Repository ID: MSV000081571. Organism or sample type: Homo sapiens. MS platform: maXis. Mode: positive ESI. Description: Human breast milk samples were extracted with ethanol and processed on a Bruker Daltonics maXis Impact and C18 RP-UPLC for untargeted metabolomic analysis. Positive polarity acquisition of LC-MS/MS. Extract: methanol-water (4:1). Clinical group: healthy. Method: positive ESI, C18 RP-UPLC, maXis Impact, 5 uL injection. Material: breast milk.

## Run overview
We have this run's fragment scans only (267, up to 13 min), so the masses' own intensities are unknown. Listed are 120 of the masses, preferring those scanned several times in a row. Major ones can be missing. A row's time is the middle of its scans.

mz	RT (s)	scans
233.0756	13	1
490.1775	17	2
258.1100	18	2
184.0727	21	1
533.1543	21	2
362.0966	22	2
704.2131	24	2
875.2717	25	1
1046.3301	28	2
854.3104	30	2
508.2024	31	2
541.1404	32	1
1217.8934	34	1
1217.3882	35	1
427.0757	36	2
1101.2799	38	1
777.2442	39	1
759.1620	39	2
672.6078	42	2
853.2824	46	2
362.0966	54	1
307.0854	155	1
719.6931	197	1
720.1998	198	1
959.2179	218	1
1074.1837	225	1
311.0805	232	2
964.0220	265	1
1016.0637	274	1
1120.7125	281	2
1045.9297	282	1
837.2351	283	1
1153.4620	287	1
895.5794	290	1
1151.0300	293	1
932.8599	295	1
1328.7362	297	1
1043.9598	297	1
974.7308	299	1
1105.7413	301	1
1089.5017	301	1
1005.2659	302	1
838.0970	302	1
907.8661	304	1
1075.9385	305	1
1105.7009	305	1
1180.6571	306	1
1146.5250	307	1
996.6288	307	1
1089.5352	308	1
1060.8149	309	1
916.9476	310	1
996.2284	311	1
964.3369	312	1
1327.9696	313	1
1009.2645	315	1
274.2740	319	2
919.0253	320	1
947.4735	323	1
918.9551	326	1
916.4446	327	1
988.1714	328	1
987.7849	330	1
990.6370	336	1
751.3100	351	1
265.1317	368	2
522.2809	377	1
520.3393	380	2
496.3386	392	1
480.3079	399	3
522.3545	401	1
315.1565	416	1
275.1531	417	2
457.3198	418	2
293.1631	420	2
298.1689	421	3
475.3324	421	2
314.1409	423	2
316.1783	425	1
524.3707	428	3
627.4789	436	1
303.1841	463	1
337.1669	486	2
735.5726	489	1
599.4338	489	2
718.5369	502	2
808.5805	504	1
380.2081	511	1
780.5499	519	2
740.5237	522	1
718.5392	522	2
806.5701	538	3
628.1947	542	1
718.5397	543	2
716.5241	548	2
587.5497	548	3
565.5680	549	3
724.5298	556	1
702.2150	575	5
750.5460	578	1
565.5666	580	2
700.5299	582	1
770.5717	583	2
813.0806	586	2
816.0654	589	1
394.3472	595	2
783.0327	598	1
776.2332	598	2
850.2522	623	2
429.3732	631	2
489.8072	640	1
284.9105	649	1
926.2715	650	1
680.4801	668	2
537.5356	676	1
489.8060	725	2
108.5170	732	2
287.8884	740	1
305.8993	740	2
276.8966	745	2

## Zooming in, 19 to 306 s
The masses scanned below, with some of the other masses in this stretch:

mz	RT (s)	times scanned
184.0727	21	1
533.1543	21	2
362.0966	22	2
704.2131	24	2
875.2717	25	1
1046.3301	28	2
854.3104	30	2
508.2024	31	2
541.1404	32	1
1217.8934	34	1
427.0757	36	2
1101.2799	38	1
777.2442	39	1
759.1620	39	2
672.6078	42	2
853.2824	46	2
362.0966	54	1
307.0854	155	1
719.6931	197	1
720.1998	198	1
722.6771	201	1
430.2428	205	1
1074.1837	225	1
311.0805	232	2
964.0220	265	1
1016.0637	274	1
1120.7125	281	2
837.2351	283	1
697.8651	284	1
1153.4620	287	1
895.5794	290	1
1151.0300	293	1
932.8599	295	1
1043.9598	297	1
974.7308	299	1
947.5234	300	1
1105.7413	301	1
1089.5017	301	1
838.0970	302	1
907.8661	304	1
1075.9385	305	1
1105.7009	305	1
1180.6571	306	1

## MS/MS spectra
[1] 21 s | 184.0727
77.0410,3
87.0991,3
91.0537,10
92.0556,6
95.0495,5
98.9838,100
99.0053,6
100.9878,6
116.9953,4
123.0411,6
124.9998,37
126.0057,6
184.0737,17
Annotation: Likely Phosphocholine, C[N+](C)(C)CCOP(=O)([O-])O (C5H15NO4P, [M]+). Confidence 0.90.
Peaks:
98.9838 H4O4P+ (loss of C5H11N)
124.9998 C2H6O4P+ (loss of C3H9N)
184.0737 C5H15NO4P+ (precursor)
Candidates for C5H14NO4P [M]+, with the chance of each:
Phosphocholine, C[N+](C)(C)CCOP(=O)([O-])O (0.90)
none of these (0.10)

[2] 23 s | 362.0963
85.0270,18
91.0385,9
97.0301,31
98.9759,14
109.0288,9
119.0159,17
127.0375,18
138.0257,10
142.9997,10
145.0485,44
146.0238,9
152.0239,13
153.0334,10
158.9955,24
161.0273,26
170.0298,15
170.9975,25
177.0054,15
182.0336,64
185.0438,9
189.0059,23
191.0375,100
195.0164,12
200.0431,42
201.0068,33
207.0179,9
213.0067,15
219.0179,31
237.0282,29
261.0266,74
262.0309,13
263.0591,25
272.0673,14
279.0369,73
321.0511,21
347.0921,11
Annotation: Neutral losses: C6H10O5 to 200.0431, C6H12O6 to 182.0336. Small ions: 109.0288 C6H5O2+, 91.0385 C3H7O3+. Formula: undetermined. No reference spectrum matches.

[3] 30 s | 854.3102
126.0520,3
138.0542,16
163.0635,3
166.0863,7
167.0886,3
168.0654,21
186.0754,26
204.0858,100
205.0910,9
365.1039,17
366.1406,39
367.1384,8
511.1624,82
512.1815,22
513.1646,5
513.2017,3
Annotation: Likely Glycan LNFP I, CC(=O)NC1C(OC2C(O)C(CO)OC(OC3C(CO)OC(O)C(O)C3O)C2O)OC(CO)C(O)C1OC1OC(CO)C(O)C(O)C1OC1OC(C)C(O)C(O)C1O or a close isomer (C32H55NO25, [M+H]+). Confidence 0.85. Likely class: Organooxygen compounds. A better scan would help confirm this.
Peaks:
138.0542 C7H8NO2+
166.0863 C9H12NO2+
168.0654 C8H10NO3+
186.0754 C8H12NO4+
204.0858 C8H14NO5+
365.1039 C24H15NO3+•
366.1406 C14H24NO10+
367.1384 C18H23O8+
511.1624 C20H31O15+
512.1815 C16H34NO17+
Candidates for C32H55NO25 [M+H]+, with the chance of each:
CC(=O)NC1C(OC2C(CO)OC(OC3C(CO)OC(O)C(O)C3O)C(O)C2O)OC(CO)C(OC2OC(CO)C(O)C(O)C2O)C1OC1OC(C)C(O)C(O)C1O (0.04)
Glycan LNFP III, CC(=O)NC1C(OC2C(O)C(CO)OC(OC3C(CO)OC(O)C(O)C3O)C2O)OC(CO)C(OC2OC(CO)C(O)C(O)C2O)C1OC1OC(C)C(O)C(O)C1O (0.04)
Glycan LNFP I, CC(=O)NC1C(OC2C(O)C(CO)OC(OC3C(CO)OC(O)C(O)C3O)C2O)OC(CO)C(O)C1OC1OC(CO)C(O)C(O)C1OC1OC(C)C(O)C(O)C1O (0.04)
Lacto-N-fucopentaose-2, CC(=O)NC1C(OC2C(O)C(CO)OC(OC(C(O)CO)C(O)C(O)C=O)C2O)OC(CO)C(OC2OC(C)C(O)C(O)C2O)C1OC1OC(CO)C(O)C(O)C1O (0.04)
CC(=O)NC1C(OC2C(O)C(CO)OC(OC3C(CO)OC(O)C(O)C3O)C2O)OC(CO)C(OC2OC(C)C(O)C(O)C2O)C1OC1OC(CO)C(O)C(O)C1O (0.03)
none of these (0.81)

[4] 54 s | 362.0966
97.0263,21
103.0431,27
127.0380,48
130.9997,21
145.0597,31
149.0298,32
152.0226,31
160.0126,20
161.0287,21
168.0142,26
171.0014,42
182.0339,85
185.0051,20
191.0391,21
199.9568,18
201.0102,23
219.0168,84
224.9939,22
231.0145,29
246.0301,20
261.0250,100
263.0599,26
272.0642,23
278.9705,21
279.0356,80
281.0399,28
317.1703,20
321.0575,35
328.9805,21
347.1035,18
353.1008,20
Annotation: Neutral losses: C6H12O6 to 182.0339. Small ions: 145.0597 C5H9N2O3+. Formula: undetermined. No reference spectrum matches.

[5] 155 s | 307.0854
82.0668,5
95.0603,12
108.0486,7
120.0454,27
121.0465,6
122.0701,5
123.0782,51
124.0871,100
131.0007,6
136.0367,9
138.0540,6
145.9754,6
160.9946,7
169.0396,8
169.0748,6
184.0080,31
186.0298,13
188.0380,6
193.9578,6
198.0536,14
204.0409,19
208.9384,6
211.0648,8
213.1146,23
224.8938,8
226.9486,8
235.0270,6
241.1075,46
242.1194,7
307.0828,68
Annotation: Tentative formulas, best first: C13H15N4O3S+ 0.51. The first would be C13H14N4O3S as [M+H]+. Assuming C13H15N4O3S+: fragments: 241.1075 C13H13N4O+, 235.0270 C9H7N4O2S+, 211.0648 C8H11N4OS+, 204.0409 C9H6N3O3+, 188.0380 C7H10NO3S+, 138.0540 C7H8NO2+, 124.0871 C6H10N3+, 122.0701 C6H8N3+, 95.0603 C5H7N2+. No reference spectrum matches. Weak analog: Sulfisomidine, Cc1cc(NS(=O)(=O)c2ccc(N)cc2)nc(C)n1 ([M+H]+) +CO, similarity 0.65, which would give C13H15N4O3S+.

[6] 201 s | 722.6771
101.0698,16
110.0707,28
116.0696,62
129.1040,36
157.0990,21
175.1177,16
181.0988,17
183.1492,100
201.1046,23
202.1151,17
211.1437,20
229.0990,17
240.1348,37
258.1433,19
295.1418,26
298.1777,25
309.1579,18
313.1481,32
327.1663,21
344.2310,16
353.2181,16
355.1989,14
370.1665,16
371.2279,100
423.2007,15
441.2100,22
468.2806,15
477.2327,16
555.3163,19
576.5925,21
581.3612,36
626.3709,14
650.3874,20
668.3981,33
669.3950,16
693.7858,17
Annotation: Small ions: 116.0696 C5H10NO2+, 110.0707 C5H8N3+. Formula: undetermined. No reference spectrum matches.

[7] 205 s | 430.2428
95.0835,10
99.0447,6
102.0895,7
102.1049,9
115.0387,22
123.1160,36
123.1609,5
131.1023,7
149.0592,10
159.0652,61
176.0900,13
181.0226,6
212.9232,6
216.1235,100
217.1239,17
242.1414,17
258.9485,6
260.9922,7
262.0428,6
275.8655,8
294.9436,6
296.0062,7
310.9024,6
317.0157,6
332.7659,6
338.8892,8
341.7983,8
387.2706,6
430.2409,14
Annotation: Best ion formula, uncertain: C21H36NO8+. A better scan would help confirm this. Confidence 0.69.
Peaks:
99.0447 C5H7O2+
115.0387 C5H7O3+
123.1160 C9H15+
149.0592 C9H9O2+
159.0652 C7H11O4+
216.1235 C10H18NO4+
430.2409 C21H36NO8+ (precursor)

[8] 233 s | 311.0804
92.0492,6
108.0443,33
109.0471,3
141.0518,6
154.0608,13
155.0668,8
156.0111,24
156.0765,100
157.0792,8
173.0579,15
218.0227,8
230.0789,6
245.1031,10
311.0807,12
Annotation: Likely Sulfadimethoxine, COc1cc(NS(=O)(=O)c2ccc(N)cc2)nc(OC)n1 (C12H14N4O4S, [M+H]+). Confidence 0.78. Likely class: Benzene and substituted derivatives.
Peaks:
92.0492 C6H6N+
108.0443 C6H6NO+
154.0608 C6H8N3O2+ (loss of C6H7NO2S)
156.0111 C6H6NO2S+ (loss of C6H9N3O2)
156.0765 C6H10N3O2+ (loss of C6H5NO2S)
173.0579 C9H7N3O+•
218.0227 C6H8N3O4S+ (loss of C6H7N)
245.1031 C12H13N4O2+ (loss of H2O2S)
311.0807 C12H15N4O4S+ (precursor)
Candidates for C12H14N4O4S [M+H]+, with the chance of each:
Sulfadimethoxine, COc1cc(NS(=O)(=O)c2ccc(N)cc2)nc(OC)n1 (0.78)
sulphamoprine, COc1cc(OC)nc(NS(=O)(=O)c2ccc(N)cc2)n1 (0.09)
Sulfadoxine, COc1ncnc(NS(=O)(=O)c2ccc(N)cc2)c1OC (0.05)
none of these (0.08)

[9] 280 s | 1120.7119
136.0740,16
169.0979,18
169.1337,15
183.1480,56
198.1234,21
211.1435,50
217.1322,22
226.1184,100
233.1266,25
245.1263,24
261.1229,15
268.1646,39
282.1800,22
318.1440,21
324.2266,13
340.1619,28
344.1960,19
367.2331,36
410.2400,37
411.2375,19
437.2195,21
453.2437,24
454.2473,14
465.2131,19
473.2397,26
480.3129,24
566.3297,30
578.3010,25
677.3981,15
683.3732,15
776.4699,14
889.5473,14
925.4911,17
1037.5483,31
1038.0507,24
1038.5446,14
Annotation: Small ions: 169.1337 C9H17N2O+. Formula: undetermined. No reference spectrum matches.

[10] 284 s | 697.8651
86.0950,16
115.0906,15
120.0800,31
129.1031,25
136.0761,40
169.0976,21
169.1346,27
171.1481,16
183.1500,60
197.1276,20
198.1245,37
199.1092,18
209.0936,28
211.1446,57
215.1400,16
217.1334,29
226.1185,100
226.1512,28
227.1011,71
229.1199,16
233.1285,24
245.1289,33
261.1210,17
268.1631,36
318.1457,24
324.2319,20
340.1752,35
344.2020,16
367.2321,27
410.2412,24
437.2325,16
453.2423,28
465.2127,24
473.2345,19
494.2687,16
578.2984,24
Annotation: Small ions: 136.0761 C8H10NO+, 120.0800 C8H10N+. Formula: undetermined. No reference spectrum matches.

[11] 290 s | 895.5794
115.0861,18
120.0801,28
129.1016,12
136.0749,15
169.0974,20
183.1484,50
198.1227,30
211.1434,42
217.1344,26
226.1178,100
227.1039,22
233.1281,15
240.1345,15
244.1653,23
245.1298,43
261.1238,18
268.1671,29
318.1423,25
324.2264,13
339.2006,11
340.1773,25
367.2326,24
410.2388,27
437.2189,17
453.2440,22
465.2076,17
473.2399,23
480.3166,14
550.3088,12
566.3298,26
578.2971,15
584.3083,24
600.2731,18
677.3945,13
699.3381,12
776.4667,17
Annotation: Small ions: 120.0801 C8H10N+, 115.0861 C5H11N2O+. Formula: undetermined. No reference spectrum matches.

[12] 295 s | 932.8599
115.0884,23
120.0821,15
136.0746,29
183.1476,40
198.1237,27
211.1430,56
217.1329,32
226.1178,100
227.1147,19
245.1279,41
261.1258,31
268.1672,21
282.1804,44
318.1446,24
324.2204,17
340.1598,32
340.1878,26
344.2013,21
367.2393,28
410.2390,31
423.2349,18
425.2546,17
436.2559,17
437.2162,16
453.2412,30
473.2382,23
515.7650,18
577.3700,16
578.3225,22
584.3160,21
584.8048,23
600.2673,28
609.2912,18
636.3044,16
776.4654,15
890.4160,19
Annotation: Best ion formula, uncertain: C59H114NO6+. A better scan would help confirm this.

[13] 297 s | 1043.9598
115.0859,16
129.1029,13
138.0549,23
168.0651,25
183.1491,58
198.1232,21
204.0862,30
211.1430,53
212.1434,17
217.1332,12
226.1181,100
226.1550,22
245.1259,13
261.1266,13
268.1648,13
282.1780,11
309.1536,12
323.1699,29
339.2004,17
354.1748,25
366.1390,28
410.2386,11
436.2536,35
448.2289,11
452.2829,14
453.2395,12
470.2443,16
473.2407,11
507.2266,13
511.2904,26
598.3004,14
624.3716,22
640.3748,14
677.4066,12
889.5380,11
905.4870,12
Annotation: Small ions: 138.0549 C7H8NO2+, 129.1029 C6H13N2O+, 115.0859 C5H11N2O+. Formula: undetermined. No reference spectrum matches.

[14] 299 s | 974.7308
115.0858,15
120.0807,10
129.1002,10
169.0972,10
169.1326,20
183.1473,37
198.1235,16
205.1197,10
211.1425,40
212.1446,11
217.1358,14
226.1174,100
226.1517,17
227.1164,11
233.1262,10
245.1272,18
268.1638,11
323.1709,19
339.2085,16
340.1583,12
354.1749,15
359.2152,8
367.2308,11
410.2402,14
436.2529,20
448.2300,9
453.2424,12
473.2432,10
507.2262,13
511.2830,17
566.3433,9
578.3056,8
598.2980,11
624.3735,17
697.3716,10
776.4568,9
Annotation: Small ions: 120.0807 C8H10N+, 115.0858 C5H11N2O+. Formula: undetermined. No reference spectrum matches.

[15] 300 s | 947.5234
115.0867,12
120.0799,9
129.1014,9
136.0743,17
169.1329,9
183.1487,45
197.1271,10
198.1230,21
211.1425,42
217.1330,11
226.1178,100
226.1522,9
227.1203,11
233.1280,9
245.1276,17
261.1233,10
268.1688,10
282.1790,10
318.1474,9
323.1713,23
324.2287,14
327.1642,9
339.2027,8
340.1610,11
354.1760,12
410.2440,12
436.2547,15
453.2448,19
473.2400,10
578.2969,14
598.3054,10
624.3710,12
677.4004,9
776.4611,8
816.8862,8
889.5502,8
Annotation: Small ions: 120.0799 C8H10N+, 115.0867 C5H11N2O+. Formula: undetermined. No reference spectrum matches.

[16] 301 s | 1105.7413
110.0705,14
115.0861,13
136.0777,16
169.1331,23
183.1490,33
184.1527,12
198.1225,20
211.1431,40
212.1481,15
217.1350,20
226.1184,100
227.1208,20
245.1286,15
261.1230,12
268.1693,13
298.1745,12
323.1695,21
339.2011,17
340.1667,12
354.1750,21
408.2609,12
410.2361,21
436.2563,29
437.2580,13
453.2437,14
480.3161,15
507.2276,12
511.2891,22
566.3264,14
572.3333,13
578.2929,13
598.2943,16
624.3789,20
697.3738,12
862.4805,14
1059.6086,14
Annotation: Small ions: 115.0861 C5H11N2O+, 110.0705 C5H8N3+. Formula: undetermined. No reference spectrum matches.

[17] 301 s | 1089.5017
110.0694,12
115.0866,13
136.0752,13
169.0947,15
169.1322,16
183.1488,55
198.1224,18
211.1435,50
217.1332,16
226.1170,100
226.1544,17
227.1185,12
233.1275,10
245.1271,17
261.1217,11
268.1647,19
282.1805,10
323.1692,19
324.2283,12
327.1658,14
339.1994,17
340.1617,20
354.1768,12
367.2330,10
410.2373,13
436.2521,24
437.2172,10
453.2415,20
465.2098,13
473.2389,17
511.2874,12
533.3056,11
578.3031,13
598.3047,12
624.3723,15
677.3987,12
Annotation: Small ions: 115.0866 C5H11N2O+. Formula: undetermined. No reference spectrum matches.

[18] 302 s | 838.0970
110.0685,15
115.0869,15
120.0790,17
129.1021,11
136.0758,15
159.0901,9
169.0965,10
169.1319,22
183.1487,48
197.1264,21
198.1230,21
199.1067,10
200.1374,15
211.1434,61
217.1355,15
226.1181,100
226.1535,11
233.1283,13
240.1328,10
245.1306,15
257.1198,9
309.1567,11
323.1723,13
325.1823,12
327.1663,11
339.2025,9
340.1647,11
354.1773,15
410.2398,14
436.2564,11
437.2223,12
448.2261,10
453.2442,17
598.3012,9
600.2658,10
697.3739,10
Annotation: Small ions: 136.0758 C8H10NO+, 129.1021 C6H13N2O+, 115.0869 C5H11N2O+. Formula: undetermined. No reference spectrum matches.

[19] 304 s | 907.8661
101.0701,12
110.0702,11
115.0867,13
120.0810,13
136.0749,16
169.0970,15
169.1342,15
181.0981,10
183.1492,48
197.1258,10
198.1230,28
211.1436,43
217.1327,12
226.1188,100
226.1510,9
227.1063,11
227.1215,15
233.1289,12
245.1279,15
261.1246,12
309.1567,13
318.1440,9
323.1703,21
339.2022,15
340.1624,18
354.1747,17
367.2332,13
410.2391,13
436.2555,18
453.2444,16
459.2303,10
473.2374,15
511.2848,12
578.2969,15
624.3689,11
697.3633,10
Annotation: Small ions: 169.0970 C8H13N2O2+, 120.0810 C8H10N+, 115.0867 C5H11N2O+, 101.0701 C4H9N2O+. Formula: undetermined. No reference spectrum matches.

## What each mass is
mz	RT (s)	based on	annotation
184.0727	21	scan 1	likely Phosphocholine, C5H15NO4P [M]+
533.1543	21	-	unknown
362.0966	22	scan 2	unknown
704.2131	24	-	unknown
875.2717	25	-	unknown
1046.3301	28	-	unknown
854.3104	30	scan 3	likely Glycan LNFP I or an isomer, C32H55NO25 [M+H]+
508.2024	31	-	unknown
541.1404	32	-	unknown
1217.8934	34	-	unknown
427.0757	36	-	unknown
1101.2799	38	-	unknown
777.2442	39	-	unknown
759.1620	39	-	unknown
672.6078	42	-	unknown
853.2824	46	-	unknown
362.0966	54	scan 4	unknown
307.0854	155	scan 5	unknown
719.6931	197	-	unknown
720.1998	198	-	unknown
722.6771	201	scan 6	unknown
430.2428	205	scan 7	tentatively C21H36NO8+
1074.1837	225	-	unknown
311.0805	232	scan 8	likely Sulfadimethoxine, C12H14N4O4S [M+H]+, often an added standard
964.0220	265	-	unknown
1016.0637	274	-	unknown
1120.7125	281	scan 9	unknown
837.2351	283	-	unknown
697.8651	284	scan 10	unknown
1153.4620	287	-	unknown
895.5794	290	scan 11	unknown
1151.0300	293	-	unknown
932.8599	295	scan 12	tentatively C59H114NO6+
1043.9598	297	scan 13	unknown
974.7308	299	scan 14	unknown
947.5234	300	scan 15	unknown
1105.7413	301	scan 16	unknown
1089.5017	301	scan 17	unknown
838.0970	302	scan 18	unknown
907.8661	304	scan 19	unknown
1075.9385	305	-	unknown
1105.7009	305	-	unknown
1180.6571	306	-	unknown